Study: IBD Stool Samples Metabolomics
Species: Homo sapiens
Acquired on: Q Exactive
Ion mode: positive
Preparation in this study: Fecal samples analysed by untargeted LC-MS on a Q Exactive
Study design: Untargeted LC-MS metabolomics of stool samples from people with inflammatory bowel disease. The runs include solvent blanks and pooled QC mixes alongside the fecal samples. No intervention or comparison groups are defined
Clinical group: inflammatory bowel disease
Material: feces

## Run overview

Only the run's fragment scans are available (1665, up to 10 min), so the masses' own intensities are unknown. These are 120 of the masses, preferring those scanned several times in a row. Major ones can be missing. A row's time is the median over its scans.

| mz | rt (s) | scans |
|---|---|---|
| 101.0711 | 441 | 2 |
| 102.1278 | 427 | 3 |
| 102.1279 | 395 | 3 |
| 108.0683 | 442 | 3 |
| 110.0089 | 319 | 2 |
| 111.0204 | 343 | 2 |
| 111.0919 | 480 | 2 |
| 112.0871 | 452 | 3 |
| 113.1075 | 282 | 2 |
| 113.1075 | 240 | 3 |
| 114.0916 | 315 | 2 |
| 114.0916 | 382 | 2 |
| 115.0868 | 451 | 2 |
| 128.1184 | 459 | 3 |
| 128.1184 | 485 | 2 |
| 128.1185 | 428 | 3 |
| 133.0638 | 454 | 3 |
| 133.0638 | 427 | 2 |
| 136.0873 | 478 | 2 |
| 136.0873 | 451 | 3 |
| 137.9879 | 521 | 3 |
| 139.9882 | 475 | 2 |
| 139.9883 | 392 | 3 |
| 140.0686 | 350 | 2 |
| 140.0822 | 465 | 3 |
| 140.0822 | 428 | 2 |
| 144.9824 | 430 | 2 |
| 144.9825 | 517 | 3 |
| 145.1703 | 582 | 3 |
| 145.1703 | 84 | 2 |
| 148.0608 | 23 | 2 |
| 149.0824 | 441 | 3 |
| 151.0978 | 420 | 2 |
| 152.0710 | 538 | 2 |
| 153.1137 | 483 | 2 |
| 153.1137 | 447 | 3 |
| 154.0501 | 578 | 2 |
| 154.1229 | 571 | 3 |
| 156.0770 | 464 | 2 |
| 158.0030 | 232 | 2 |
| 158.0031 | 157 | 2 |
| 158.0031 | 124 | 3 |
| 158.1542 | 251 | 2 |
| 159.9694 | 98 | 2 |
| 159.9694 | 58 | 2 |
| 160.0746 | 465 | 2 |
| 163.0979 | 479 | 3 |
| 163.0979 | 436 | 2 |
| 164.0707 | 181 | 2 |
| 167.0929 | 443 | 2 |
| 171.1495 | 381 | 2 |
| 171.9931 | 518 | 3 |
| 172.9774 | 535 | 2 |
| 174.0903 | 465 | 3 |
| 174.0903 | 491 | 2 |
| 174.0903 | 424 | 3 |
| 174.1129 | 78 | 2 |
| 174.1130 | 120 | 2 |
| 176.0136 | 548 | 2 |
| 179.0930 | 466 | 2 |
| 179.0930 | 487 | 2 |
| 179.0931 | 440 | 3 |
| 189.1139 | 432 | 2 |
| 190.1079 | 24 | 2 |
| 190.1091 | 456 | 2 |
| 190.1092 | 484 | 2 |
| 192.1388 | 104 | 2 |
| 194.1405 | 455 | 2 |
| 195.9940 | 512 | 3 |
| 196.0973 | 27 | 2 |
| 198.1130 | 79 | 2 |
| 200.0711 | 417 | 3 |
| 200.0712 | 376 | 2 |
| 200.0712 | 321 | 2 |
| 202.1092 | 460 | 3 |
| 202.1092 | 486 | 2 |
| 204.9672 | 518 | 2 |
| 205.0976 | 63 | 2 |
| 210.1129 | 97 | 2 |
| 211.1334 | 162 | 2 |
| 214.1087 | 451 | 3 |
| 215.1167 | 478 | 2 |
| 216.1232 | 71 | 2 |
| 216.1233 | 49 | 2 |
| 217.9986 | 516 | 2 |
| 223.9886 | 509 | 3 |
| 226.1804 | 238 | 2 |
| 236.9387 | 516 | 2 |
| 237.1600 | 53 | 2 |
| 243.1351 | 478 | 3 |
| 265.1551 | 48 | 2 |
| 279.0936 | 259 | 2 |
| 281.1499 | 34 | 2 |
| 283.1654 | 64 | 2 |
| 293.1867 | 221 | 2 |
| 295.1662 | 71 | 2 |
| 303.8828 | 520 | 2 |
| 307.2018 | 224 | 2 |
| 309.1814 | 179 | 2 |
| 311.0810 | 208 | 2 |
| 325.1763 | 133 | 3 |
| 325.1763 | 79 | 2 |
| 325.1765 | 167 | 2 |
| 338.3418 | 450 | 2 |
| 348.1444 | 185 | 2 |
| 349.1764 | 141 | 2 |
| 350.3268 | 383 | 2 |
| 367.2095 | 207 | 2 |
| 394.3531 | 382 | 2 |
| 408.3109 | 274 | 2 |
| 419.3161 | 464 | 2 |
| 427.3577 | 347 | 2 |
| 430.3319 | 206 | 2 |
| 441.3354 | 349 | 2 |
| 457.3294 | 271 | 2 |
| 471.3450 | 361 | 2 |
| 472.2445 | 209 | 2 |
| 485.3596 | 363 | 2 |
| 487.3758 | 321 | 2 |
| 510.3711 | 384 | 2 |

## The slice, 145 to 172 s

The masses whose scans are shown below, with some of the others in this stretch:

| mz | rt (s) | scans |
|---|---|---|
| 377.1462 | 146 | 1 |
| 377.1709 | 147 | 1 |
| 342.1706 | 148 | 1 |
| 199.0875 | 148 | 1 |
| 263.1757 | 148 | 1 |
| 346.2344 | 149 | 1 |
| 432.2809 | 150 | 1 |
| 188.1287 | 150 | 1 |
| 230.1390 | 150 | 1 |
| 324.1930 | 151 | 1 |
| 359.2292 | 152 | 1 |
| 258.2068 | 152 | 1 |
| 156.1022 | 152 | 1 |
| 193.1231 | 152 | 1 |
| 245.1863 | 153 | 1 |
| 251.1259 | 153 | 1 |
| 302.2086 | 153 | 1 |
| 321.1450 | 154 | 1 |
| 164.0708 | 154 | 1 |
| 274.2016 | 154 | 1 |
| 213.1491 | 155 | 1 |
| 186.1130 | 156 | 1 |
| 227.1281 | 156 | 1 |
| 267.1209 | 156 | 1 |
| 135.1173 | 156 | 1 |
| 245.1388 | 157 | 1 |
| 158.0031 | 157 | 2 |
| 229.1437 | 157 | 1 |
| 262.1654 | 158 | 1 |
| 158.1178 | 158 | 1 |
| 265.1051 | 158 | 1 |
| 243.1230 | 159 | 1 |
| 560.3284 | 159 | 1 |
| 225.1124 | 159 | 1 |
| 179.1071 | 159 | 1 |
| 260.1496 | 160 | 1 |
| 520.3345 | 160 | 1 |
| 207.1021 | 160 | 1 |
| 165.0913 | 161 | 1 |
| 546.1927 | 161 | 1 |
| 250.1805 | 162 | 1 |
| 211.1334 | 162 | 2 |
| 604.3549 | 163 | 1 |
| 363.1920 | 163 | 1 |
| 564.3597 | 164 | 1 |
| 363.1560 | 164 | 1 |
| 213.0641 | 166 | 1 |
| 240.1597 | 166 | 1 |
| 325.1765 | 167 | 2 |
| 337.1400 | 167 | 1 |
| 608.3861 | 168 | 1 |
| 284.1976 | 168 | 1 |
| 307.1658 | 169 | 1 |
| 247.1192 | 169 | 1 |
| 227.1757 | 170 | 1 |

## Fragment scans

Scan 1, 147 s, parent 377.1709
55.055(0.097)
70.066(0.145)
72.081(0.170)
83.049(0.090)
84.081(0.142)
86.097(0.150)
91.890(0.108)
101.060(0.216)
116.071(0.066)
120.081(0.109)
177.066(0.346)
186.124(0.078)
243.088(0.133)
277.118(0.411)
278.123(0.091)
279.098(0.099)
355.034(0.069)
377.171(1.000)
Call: Best ion formula, uncertain: C19H25N2O6+. This ion alone may not settle the call.
Peak formulas, by exact mass: m/z 55.055 C4H7+; m/z 70.066 C4H8N+; m/z 72.081 C4H10N+; m/z 83.049 C5H7O+; m/z 84.081 C5H10N+; m/z 86.097 C5H12N+; m/z 101.060 C5H9O2+; m/z 116.071 C5H10NO2+; m/z 120.081 C8H10N+; m/z 177.066 C9H9N2O2+; m/z 243.088 C11H15O6+; m/z 277.118 C14H17N2O4+; m/z 279.098 C13H15N2O5+ (C6H10O lost); m/z 377.171 C19H25N2O6+ (precursor)

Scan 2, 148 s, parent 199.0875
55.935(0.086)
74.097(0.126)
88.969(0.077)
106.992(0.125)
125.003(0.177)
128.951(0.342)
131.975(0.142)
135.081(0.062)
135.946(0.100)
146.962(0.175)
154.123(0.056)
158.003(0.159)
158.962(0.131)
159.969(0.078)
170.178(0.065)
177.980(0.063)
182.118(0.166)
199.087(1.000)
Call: Best ion formula, uncertain: C12H11N2O+. The call may need more than this one scan. Much of the strong signal is not assigned to this ion.

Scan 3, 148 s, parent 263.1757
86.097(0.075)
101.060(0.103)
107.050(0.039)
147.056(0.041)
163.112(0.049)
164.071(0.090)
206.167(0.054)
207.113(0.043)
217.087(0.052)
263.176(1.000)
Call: Best ion formula, uncertain: C15H23N2O2+.
Peak formulas, by exact mass: m/z 86.097 C5H12N+; m/z 101.060 C5H9O2+; m/z 107.050 C7H7O+; m/z 147.056 C8H7N2O+; m/z 163.112 C11H15O+; m/z 164.071 C9H10NO2+ (C6H13N lost); m/z 206.167 C14H22O+•; m/z 207.113 C11H15N2O2+ (C4H8 lost); m/z 263.176 C15H23N2O2+ (precursor)
Chance of each structure for C15H22N2O2 [M+H]+: tert-butyl 4-piperazin-1-ylbenzoate, CC(C)(C)OC(=O)c1ccc(N2CCNCC2)cc1, p=0.27; not listed, p=0.73

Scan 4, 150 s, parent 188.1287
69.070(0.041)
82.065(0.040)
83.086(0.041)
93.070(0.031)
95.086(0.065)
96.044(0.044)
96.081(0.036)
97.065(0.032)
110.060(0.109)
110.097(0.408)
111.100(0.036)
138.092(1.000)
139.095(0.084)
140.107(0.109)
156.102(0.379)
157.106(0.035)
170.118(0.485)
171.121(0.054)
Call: Likely formula C9H17NO3 ([M+H]+, ion C9H18NO3+).
Peak formulas, by exact mass: m/z 69.070 C5H9+; m/z 82.065 C5H8N+; m/z 83.086 C6H11+; m/z 95.086 C7H11+ (C2H7NO3 lost); m/z 96.044 C5H6NO+; m/z 110.060 C6H8NO+; m/z 110.097 C7H12N+ (C2H6O3 lost); m/z 138.092 C8H12NO+; m/z 140.107 C8H14NO+ (CH4O2 lost); m/z 156.102 C8H14NO2+ (CH4O lost); m/z 170.118 C9H16NO2+ (H2O lost)

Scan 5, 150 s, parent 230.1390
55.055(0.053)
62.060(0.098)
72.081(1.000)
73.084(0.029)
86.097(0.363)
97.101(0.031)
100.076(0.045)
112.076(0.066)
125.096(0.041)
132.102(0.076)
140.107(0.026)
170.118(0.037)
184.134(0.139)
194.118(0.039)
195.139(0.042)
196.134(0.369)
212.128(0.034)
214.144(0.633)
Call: Likely formula C11H19NO4 ([M+H]+, ion C11H20NO4+). Likely class: Carboxylic acids and derivatives.
Peak formulas, by exact mass: m/z 55.055 C4H7+; m/z 62.060 C2H8NO+; m/z 72.081 C4H10N+; m/z 86.097 C5H12N+; m/z 100.076 C5H10NO+; m/z 112.076 C6H10NO+; m/z 125.096 C8H13O+; m/z 132.102 C6H14NO2+ (C5H6O2 lost); m/z 184.134 C10H18NO2+ (CH2O2 lost)

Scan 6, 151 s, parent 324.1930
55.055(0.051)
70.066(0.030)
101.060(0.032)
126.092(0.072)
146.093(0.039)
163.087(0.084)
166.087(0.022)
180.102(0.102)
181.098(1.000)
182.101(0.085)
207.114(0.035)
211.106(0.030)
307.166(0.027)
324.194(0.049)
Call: Tentative formulas, best first: C16H26N3O4+, score 0.58. If right, neutral C16H25N3O4, [M+H]+. Under C16H26N3O4+: peaks explained: 181.098 C9H13N2O2+, 180.102 C10H14NO2+, 163.087 C9H11N2O+, 126.092 C7H12NO+, 55.055 C4H7+. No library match.

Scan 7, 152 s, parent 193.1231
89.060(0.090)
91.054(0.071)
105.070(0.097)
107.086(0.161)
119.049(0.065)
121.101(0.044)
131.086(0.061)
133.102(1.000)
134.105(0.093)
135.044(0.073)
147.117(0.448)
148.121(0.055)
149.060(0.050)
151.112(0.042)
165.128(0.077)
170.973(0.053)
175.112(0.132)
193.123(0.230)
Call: Composition C12H17O2+; not identified further.
Peak formulas, by exact mass: m/z 91.054 C7H7+; m/z 105.070 C8H9+ (C4H8O2 lost); m/z 107.086 C8H11+ (C4H6O2 lost); m/z 119.049 C8H7O+ (C4H10O lost); m/z 121.101 C9H13+ (C3H4O2 lost); m/z 131.086 C10H11+ (C2H6O2 lost); m/z 133.102 C10H13+ (C2H4O2 lost); m/z 135.044 C8H7O2+ (C4H10 lost); m/z 147.117 C11H15+ (CH2O2 lost); m/z 149.060 C9H9O2+ (C3H8 lost); m/z 151.112 C10H15O+ (C2H2O lost); m/z 165.128 C11H17O+ (CO lost); m/z 175.112 C12H15O+ (H2O lost); m/z 193.123 C12H17O2+ (precursor)
Chance of each structure for C12H16O2 [M+H]+: CC(=O)OC1CC2CC1C1CC=CC21, p=0.21; C=C(C)C1C=CC2(C)OC(=O)CC2C1, p=0.06; not listed, p=0.73

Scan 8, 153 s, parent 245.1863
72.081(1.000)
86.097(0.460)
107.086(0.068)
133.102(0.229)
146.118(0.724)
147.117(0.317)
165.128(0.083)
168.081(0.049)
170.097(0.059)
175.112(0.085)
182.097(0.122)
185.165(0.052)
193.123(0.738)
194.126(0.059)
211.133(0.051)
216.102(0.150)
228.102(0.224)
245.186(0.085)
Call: Likely formula C12H24N2O3 ([M+H]+, ion C12H25N2O3+). Likely class: Carboxylic acids and derivatives.
Peak formulas, by exact mass: m/z 72.081 C4H10N+; m/z 86.097 C5H12N+; m/z 107.086 C8H11+; m/z 133.102 C10H13+; m/z 146.118 C7H16NO2+ (C5H9NO lost); m/z 147.117 C11H15+; m/z 165.128 C11H17O+; m/z 185.165 C10H21N2O+ (C2H4O2 lost); m/z 245.186 C12H25N2O3+ (precursor)
Chance of each structure for C12H24N2O3 [M+H]+: COC(=O)C(CC(C)C)NC(=O)C(N)C(C)C, p=0.17; not listed, p=0.83

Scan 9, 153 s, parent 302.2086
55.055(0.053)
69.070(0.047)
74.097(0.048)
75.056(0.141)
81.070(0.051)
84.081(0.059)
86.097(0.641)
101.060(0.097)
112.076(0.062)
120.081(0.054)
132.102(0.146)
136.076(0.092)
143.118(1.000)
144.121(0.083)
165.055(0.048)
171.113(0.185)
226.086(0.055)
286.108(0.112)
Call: Likely formula C14H27N3O4 ([M+H]+, ion C14H28N3O4+).
Peak formulas, by exact mass: m/z 55.055 C4H7+; m/z 69.070 C5H9+; m/z 74.097 C4H12N+; m/z 75.056 C2H7N2O+; m/z 81.070 C6H9+; m/z 84.081 C5H10N+; m/z 86.097 C5H12N+; m/z 101.060 C5H9O2+; m/z 112.076 C6H10NO+; m/z 120.081 C8H10N+; m/z 132.102 C6H14NO2+; m/z 136.076 C8H10NO+; m/z 143.118 C7H15N2O+; m/z 165.055 C9H9O3+; m/z 171.113 C8H15N2O2+
Chance of each structure for C14H27N3O4 [M+H]+: Gly-Ile-Ile, CCC(C)C(NC(=O)C(NC(=O)CN)C(C)CC)C(=O)O, p=0.17; Gly-Leu-Ile, CCC(C)C(NC(=O)C(CC(C)C)NC(=O)CN)C(=O)O, p=0.05; Gly-Ile-Leu, CCC(C)C(NC(=O)CN)C(=O)NC(CC(C)C)C(=O)O, p=0.04; not listed, p=0.74

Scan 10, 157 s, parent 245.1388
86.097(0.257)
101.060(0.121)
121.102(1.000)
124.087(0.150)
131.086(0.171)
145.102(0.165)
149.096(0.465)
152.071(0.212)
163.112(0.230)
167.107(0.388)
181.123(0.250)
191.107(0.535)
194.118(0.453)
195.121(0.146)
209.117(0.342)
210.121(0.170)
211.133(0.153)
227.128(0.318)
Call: Mass differences fit H2O to 227.128, 2 H2O to 209.117, 3 H2O to 191.107, CH2O2 + H2O to 181.123. By mass alone: 124.087 C6H10N3+, 121.102 C9H13+, 101.060 C5H9O2+, 86.097 C5H12N+. Possible markers: 86.097 (leucine or isoleucine immonium). Formula: undetermined. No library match.

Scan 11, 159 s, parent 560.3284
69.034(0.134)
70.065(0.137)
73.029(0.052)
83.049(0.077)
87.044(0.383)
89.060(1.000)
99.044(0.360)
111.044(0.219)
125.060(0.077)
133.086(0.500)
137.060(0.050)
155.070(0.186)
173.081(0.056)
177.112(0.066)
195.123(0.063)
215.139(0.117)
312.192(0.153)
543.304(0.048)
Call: Likely formula C24H46O13 ([M+NH4]+, ion C24H50NO13+).
Peak formulas, by exact mass: m/z 69.034 C4H5O+; m/z 73.029 C3H5O2+; m/z 83.049 C5H7O+; m/z 87.044 C4H7O2+; m/z 89.060 C4H9O2+; m/z 99.044 C5H7O2+; m/z 111.044 C6H7O2+; m/z 125.060 C7H9O2+; m/z 133.086 C6H13O3+; m/z 137.060 C8H9O2+; m/z 155.070 C8H11O3+; m/z 173.081 C8H13O4+; m/z 177.112 C8H17O4+; m/z 195.123 C8H19O5+; m/z 543.304 C24H47O13+ (NH3 lost)

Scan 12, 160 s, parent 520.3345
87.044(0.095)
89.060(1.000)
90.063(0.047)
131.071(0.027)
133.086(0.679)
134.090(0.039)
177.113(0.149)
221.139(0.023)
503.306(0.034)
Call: undecaethylene glycol, C22H46O12, [M+NH4]+, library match (level 2). SMILES OCCOCCOCCOCCOCCOCCOCCOCCOCCOCCOCCO. Class: Organic oxygen compounds / Organooxygen compounds.
Peak formulas, by exact mass: m/z 87.044 C4H7O2+; m/z 89.060 C4H9O2+; m/z 131.071 C6H11O3+; m/z 133.086 C6H13O3+; m/z 177.113 C8H17O4+; m/z 221.139 C10H21O5+; m/z 503.306 C22H47O12+ (NH3 lost)

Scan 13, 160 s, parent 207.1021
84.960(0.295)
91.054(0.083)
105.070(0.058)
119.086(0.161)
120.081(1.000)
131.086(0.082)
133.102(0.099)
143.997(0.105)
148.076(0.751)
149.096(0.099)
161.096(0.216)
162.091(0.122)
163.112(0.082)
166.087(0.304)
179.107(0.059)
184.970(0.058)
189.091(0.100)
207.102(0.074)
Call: Mass differences fit CH2O2 to 161.096. By mass alone: 163.112 C11H15O+, 149.096 C10H13O+, 133.102 C10H13+, 131.086 C10H11+, 119.086 C9H11+, 105.070 C8H9+, 91.054 C7H7+. Formula: undetermined. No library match.

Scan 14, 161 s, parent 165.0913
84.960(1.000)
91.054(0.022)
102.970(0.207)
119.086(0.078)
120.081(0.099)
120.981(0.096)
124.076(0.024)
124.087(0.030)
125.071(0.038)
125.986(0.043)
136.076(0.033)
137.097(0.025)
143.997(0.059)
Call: Likely formula C10H12O2 ([M+H]+, ion C10H13O2+). Much of the strong signal is not assigned to this ion.

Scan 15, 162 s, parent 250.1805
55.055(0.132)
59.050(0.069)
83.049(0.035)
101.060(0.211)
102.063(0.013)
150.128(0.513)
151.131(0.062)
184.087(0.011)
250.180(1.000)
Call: Composition C15H24NO2+; not identified further.
Peak formulas, by exact mass: m/z 55.055 C4H7+; m/z 59.050 C3H7O+; m/z 83.049 C5H7O+; m/z 101.060 C5H9O2+; m/z 150.128 C10H16N+; m/z 250.180 C15H24NO2+ (precursor)

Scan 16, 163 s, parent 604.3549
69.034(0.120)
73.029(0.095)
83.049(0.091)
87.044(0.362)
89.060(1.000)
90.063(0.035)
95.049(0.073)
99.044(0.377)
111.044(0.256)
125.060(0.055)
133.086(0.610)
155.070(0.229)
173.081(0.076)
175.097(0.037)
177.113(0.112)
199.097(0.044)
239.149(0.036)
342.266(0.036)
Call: Likely formula C26H50O14 ([M+NH4]+, ion C26H54NO14+).
Peak formulas, by exact mass: m/z 69.034 C4H5O+; m/z 73.029 C3H5O2+; m/z 83.049 C5H7O+; m/z 87.044 C4H7O2+; m/z 89.060 C4H9O2+; m/z 95.049 C6H7O+; m/z 99.044 C5H7O2+; m/z 111.044 C6H7O2+; m/z 125.060 C7H9O2+; m/z 133.086 C6H13O3+; m/z 155.070 C8H11O3+; m/z 173.081 C8H13O4+; m/z 177.113 C8H17O4+; m/z 199.097 C10H15O4+
Chance of each structure for C26H50O14 [M+NH4]+: OCCOCCOCCOCCOCCOC1COC2C(OCCOCCOCCOCCOCCO)COC12 (in silico), p=0.11; OCCOCCOCCOCCOCCOCCOC1COC2C(OCCOCCOCCOCCO)COC12 (in silico), p=0.04; not listed, p=0.85

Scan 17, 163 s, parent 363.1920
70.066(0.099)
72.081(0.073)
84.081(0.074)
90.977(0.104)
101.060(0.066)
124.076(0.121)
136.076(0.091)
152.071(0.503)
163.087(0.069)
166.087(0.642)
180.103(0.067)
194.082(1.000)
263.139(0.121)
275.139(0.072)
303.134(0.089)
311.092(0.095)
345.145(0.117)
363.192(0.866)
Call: Best ion formula, uncertain: C19H27N2O5+. The call may need more than this one scan.
Peak formulas, by exact mass: m/z 70.066 C4H8N+; m/z 72.081 C4H10N+; m/z 84.081 C5H10N+; m/z 101.060 C5H9O2+; m/z 124.076 C7H10NO+; m/z 136.076 C8H10NO+; m/z 152.071 C8H10NO2+; m/z 163.087 C9H11N2O+; m/z 166.087 C9H12NO2+; m/z 180.103 C10H14NO2+; m/z 194.082 C10H12NO3+; m/z 263.139 C14H19N2O3+; m/z 275.139 C15H19N2O3+ (C4H8O2 lost); m/z 303.134 C16H19N2O4+ (C3H8O lost); m/z 363.192 C19H27N2O5+ (precursor)

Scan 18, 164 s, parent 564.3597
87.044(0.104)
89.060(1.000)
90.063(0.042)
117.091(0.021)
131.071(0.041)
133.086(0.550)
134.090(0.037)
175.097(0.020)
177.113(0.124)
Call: C24H50O13, seen as [M+NH4]+. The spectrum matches dodecaethylene glycol, OCCOCCOCCOCCOCCOCCOCCOCCOCCOCCOCCOCCO (MSI level 2). Compound class: Organic oxygen compounds / Organooxygen compounds.
Peak formulas, by exact mass: m/z 87.044 C4H7O2+; m/z 89.060 C4H9O2+; m/z 117.091 C6H13O2+; m/z 131.071 C6H11O3+; m/z 133.086 C6H13O3+; m/z 175.097 C8H15O4+; m/z 177.113 C8H17O4+

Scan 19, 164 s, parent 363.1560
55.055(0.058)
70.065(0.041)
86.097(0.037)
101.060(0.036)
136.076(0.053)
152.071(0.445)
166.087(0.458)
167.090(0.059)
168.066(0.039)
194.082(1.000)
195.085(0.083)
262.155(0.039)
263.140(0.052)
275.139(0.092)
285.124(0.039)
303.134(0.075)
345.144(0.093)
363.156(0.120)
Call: Likely formula C18H22N2O6 ([M+H]+, ion C18H23N2O6+).
Peak formulas, by exact mass: m/z 55.055 C4H7+; m/z 70.065 C4H8N+; m/z 136.076 C8H10NO+; m/z 152.071 C8H10NO2+; m/z 166.087 C9H12NO2+; m/z 194.082 C10H12NO3+; m/z 263.140 C14H19N2O3+; m/z 275.139 C15H19N2O3+ (C3H4O3 lost); m/z 303.134 C16H19N2O4+ (C2H4O2 lost); m/z 345.144 C18H21N2O5+ (H2O lost); m/z 363.156 C18H23N2O6+ (precursor)

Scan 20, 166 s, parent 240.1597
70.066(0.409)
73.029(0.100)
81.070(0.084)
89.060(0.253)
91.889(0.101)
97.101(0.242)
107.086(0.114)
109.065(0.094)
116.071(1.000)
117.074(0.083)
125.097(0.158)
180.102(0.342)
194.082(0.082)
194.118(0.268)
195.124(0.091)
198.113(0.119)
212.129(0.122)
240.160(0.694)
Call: Likely formula C13H21NO3 ([M+H]+, ion C13H22NO3+). Likely class: Carboxylic acids and derivatives.
Peak formulas, by exact mass: m/z 70.066 C4H8N+; m/z 73.029 C3H5O2+; m/z 81.070 C6H9+; m/z 97.101 C7H13+; m/z 107.086 C8H11+; m/z 109.065 C7H9O+; m/z 116.071 C5H10NO2+; m/z 125.097 C8H13O+; m/z 180.102 C10H14NO2+ (C3H8O lost); m/z 194.118 C11H16NO2+ (C2H6O lost); m/z 198.113 C10H16NO3+ (C3H6 lost); m/z 212.129 C11H18NO3+ (C2H4 lost); m/z 240.160 C13H22NO3+ (precursor)

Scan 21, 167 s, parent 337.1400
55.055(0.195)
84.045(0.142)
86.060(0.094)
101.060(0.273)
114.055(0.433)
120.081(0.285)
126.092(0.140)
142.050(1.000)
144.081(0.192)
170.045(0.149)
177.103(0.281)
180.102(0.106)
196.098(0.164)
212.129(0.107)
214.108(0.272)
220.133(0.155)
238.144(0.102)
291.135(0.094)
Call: Best ion formula, uncertain: C16H21N2O6+.
Peak formulas, by exact mass: m/z 55.055 C4H7+; m/z 84.045 C4H6NO+; m/z 86.060 C4H8NO+; m/z 101.060 C5H9O2+; m/z 114.055 C5H8NO2+; m/z 120.081 C8H10N+; m/z 126.092 C7H12NO+; m/z 142.050 C6H8NO3+; m/z 144.081 C10H10N+; m/z 170.045 C7H8NO4+; m/z 177.103 C10H13N2O+; m/z 180.102 C10H14NO2+; m/z 196.098 C10H14NO3+; m/z 212.129 C11H18NO3+; m/z 214.108 C10H16NO4+; m/z 220.133 C13H18NO2+; m/z 238.144 C13H20NO3+ (C3HNO3 lost); m/z 291.135 C15H19N2O4+ (CH2O2 lost)

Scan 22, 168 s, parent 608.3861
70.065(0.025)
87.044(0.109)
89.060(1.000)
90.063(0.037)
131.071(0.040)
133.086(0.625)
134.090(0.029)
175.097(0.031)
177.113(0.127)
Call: C26H54O14, [M+NH4]+: HO-PEG13-OH or an isomer (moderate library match). OCCOCCOCCOCCOCCOCCOCCOCCOCCOCCOCCOCCOCCO.
Peak formulas, by exact mass: m/z 87.044 C4H7O2+; m/z 89.060 C4H9O2+; m/z 133.086 C6H13O3+; m/z 177.113 C8H17O4+

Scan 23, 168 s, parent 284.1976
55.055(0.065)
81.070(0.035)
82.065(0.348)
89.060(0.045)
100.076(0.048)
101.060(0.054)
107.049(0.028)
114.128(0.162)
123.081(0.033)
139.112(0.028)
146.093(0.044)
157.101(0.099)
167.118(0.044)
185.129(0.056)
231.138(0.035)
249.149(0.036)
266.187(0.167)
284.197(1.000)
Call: Best ion formula, uncertain: C14H26N3O3+.
Peak formulas, by exact mass: m/z 55.055 C4H7+; m/z 81.070 C6H9+; m/z 82.065 C5H8N+; m/z 100.076 C5H10NO+; m/z 101.060 C5H9O2+; m/z 107.049 C7H7O+; m/z 114.128 C7H16N+; m/z 123.081 C8H11O+; m/z 139.112 C9H15O+; m/z 146.093 C5H12N3O2+; m/z 157.101 C12H13+; m/z 167.118 C9H15N2O+; m/z 185.129 C9H17N2O2+ (C5H9NO lost); m/z 266.187 C14H24N3O2+ (H2O lost); m/z 284.197 C14H26N3O3+ (precursor)

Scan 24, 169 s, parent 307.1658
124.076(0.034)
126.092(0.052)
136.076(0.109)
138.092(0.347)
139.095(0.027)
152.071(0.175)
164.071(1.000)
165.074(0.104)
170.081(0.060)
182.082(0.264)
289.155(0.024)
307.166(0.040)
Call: Composition C16H23N2O4+; not identified further.
Peak formulas, by exact mass: m/z 126.092 C7H12NO+; m/z 136.076 C8H10NO+; m/z 138.092 C8H12NO+; m/z 152.071 C8H10NO2+; m/z 164.071 C9H10NO2+; m/z 170.081 C8H12NO3+; m/z 182.082 C9H12NO3+; m/z 307.166 C16H23N2O4+ (precursor)

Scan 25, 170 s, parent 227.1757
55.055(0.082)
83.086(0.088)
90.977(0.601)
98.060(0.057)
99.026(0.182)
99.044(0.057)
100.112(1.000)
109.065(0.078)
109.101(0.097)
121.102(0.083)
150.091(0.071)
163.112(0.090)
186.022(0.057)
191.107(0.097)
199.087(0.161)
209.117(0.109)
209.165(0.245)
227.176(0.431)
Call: Composition C12H23N2O2+; not identified further.
Peak formulas, by exact mass: m/z 55.055 C4H7+; m/z 83.086 C6H11+; m/z 98.060 C5H8NO+; m/z 99.044 C5H7O2+; m/z 100.112 C6H14N+; m/z 109.065 C7H9O+; m/z 109.101 C8H13+; m/z 121.102 C9H13+; m/z 150.091 C9H12NO+; m/z 163.112 C11H15O+; m/z 209.165 C12H21N2O+ (H2O lost); m/z 227.176 C12H23N2O2+ (precursor)

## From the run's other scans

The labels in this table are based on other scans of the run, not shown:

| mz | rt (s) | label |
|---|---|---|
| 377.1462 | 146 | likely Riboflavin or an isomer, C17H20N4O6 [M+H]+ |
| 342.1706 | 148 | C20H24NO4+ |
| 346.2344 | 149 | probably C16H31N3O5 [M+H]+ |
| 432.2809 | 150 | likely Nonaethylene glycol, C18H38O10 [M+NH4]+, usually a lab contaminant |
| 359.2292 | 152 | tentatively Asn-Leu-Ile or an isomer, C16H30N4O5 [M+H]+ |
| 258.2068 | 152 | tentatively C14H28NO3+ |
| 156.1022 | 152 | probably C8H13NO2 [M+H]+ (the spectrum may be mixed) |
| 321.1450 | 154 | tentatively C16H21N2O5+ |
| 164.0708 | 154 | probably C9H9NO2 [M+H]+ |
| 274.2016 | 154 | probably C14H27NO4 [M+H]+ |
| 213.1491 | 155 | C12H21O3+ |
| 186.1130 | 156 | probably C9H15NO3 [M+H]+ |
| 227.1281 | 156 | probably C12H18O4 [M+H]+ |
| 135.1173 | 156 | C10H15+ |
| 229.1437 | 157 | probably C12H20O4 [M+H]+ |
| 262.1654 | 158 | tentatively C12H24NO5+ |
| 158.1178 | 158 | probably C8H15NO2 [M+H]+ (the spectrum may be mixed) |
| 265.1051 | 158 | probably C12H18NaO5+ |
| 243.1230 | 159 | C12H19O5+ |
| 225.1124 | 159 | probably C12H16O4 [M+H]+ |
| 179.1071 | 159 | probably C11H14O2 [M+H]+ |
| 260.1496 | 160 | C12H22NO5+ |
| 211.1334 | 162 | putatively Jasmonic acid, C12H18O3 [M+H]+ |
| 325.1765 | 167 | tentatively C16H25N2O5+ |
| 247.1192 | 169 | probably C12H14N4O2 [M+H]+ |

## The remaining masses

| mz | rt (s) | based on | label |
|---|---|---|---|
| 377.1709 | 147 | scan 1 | tentatively C19H25N2O6+ |
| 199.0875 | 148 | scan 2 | tentatively C12H11N2O+ (the spectrum may be mixed) |
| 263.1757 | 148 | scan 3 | tentatively C15H23N2O2+ |
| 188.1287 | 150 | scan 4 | probably C9H17NO3 [M+H]+ |
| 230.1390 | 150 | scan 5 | probably C11H19NO4 [M+H]+ |
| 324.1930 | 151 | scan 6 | unlabelled |
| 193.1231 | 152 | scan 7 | C12H17O2+ |
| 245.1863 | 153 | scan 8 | probably C12H24N2O3 [M+H]+ |
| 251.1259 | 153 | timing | probably [M+Na]+ of the molecule that gives 229.1437 (C12H20O4) |
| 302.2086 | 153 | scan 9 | probably C14H27N3O4 [M+H]+ |
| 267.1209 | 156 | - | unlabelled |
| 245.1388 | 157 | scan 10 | unlabelled |
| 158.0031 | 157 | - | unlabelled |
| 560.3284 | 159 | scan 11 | probably C24H46O13 [M+NH4]+ |
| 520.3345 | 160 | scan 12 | putatively undecaethylene glycol, C22H46O12 [M+NH4]+, usually a lab contaminant |
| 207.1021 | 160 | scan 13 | unlabelled |
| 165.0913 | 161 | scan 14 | probably C10H12O2 [M+H]+ (the spectrum may be mixed) |
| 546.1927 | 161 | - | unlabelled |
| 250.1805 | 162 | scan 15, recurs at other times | C15H24NO2+ (perhaps background, or a peak's tail) |
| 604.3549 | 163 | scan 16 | probably C26H50O14 [M+NH4]+ |
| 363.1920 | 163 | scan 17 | tentatively C19H27N2O5+ |
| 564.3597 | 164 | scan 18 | putatively dodecaethylene glycol, C24H50O13 [M+NH4]+, usually a lab contaminant |
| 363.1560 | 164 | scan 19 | probably C18H22N2O6 [M+H]+ |
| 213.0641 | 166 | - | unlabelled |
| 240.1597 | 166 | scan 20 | probably C13H21NO3 [M+H]+ |
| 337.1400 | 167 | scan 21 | tentatively C16H21N2O6+ |
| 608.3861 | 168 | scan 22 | tentatively HO-PEG13-OH or an isomer, C26H54O14 [M+NH4]+, usually a lab contaminant |
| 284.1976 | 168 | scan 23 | tentatively C14H26N3O3+ |
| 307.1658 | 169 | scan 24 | C16H23N2O4+ |
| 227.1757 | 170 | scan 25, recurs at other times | C12H23N2O2+ (perhaps background, or a peak's tail) |

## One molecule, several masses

- At 157 s, 2 masses probably come from one molecule, C12H20O4: 229.1437 [M+H]+ and 251.1259 [M+Na]+.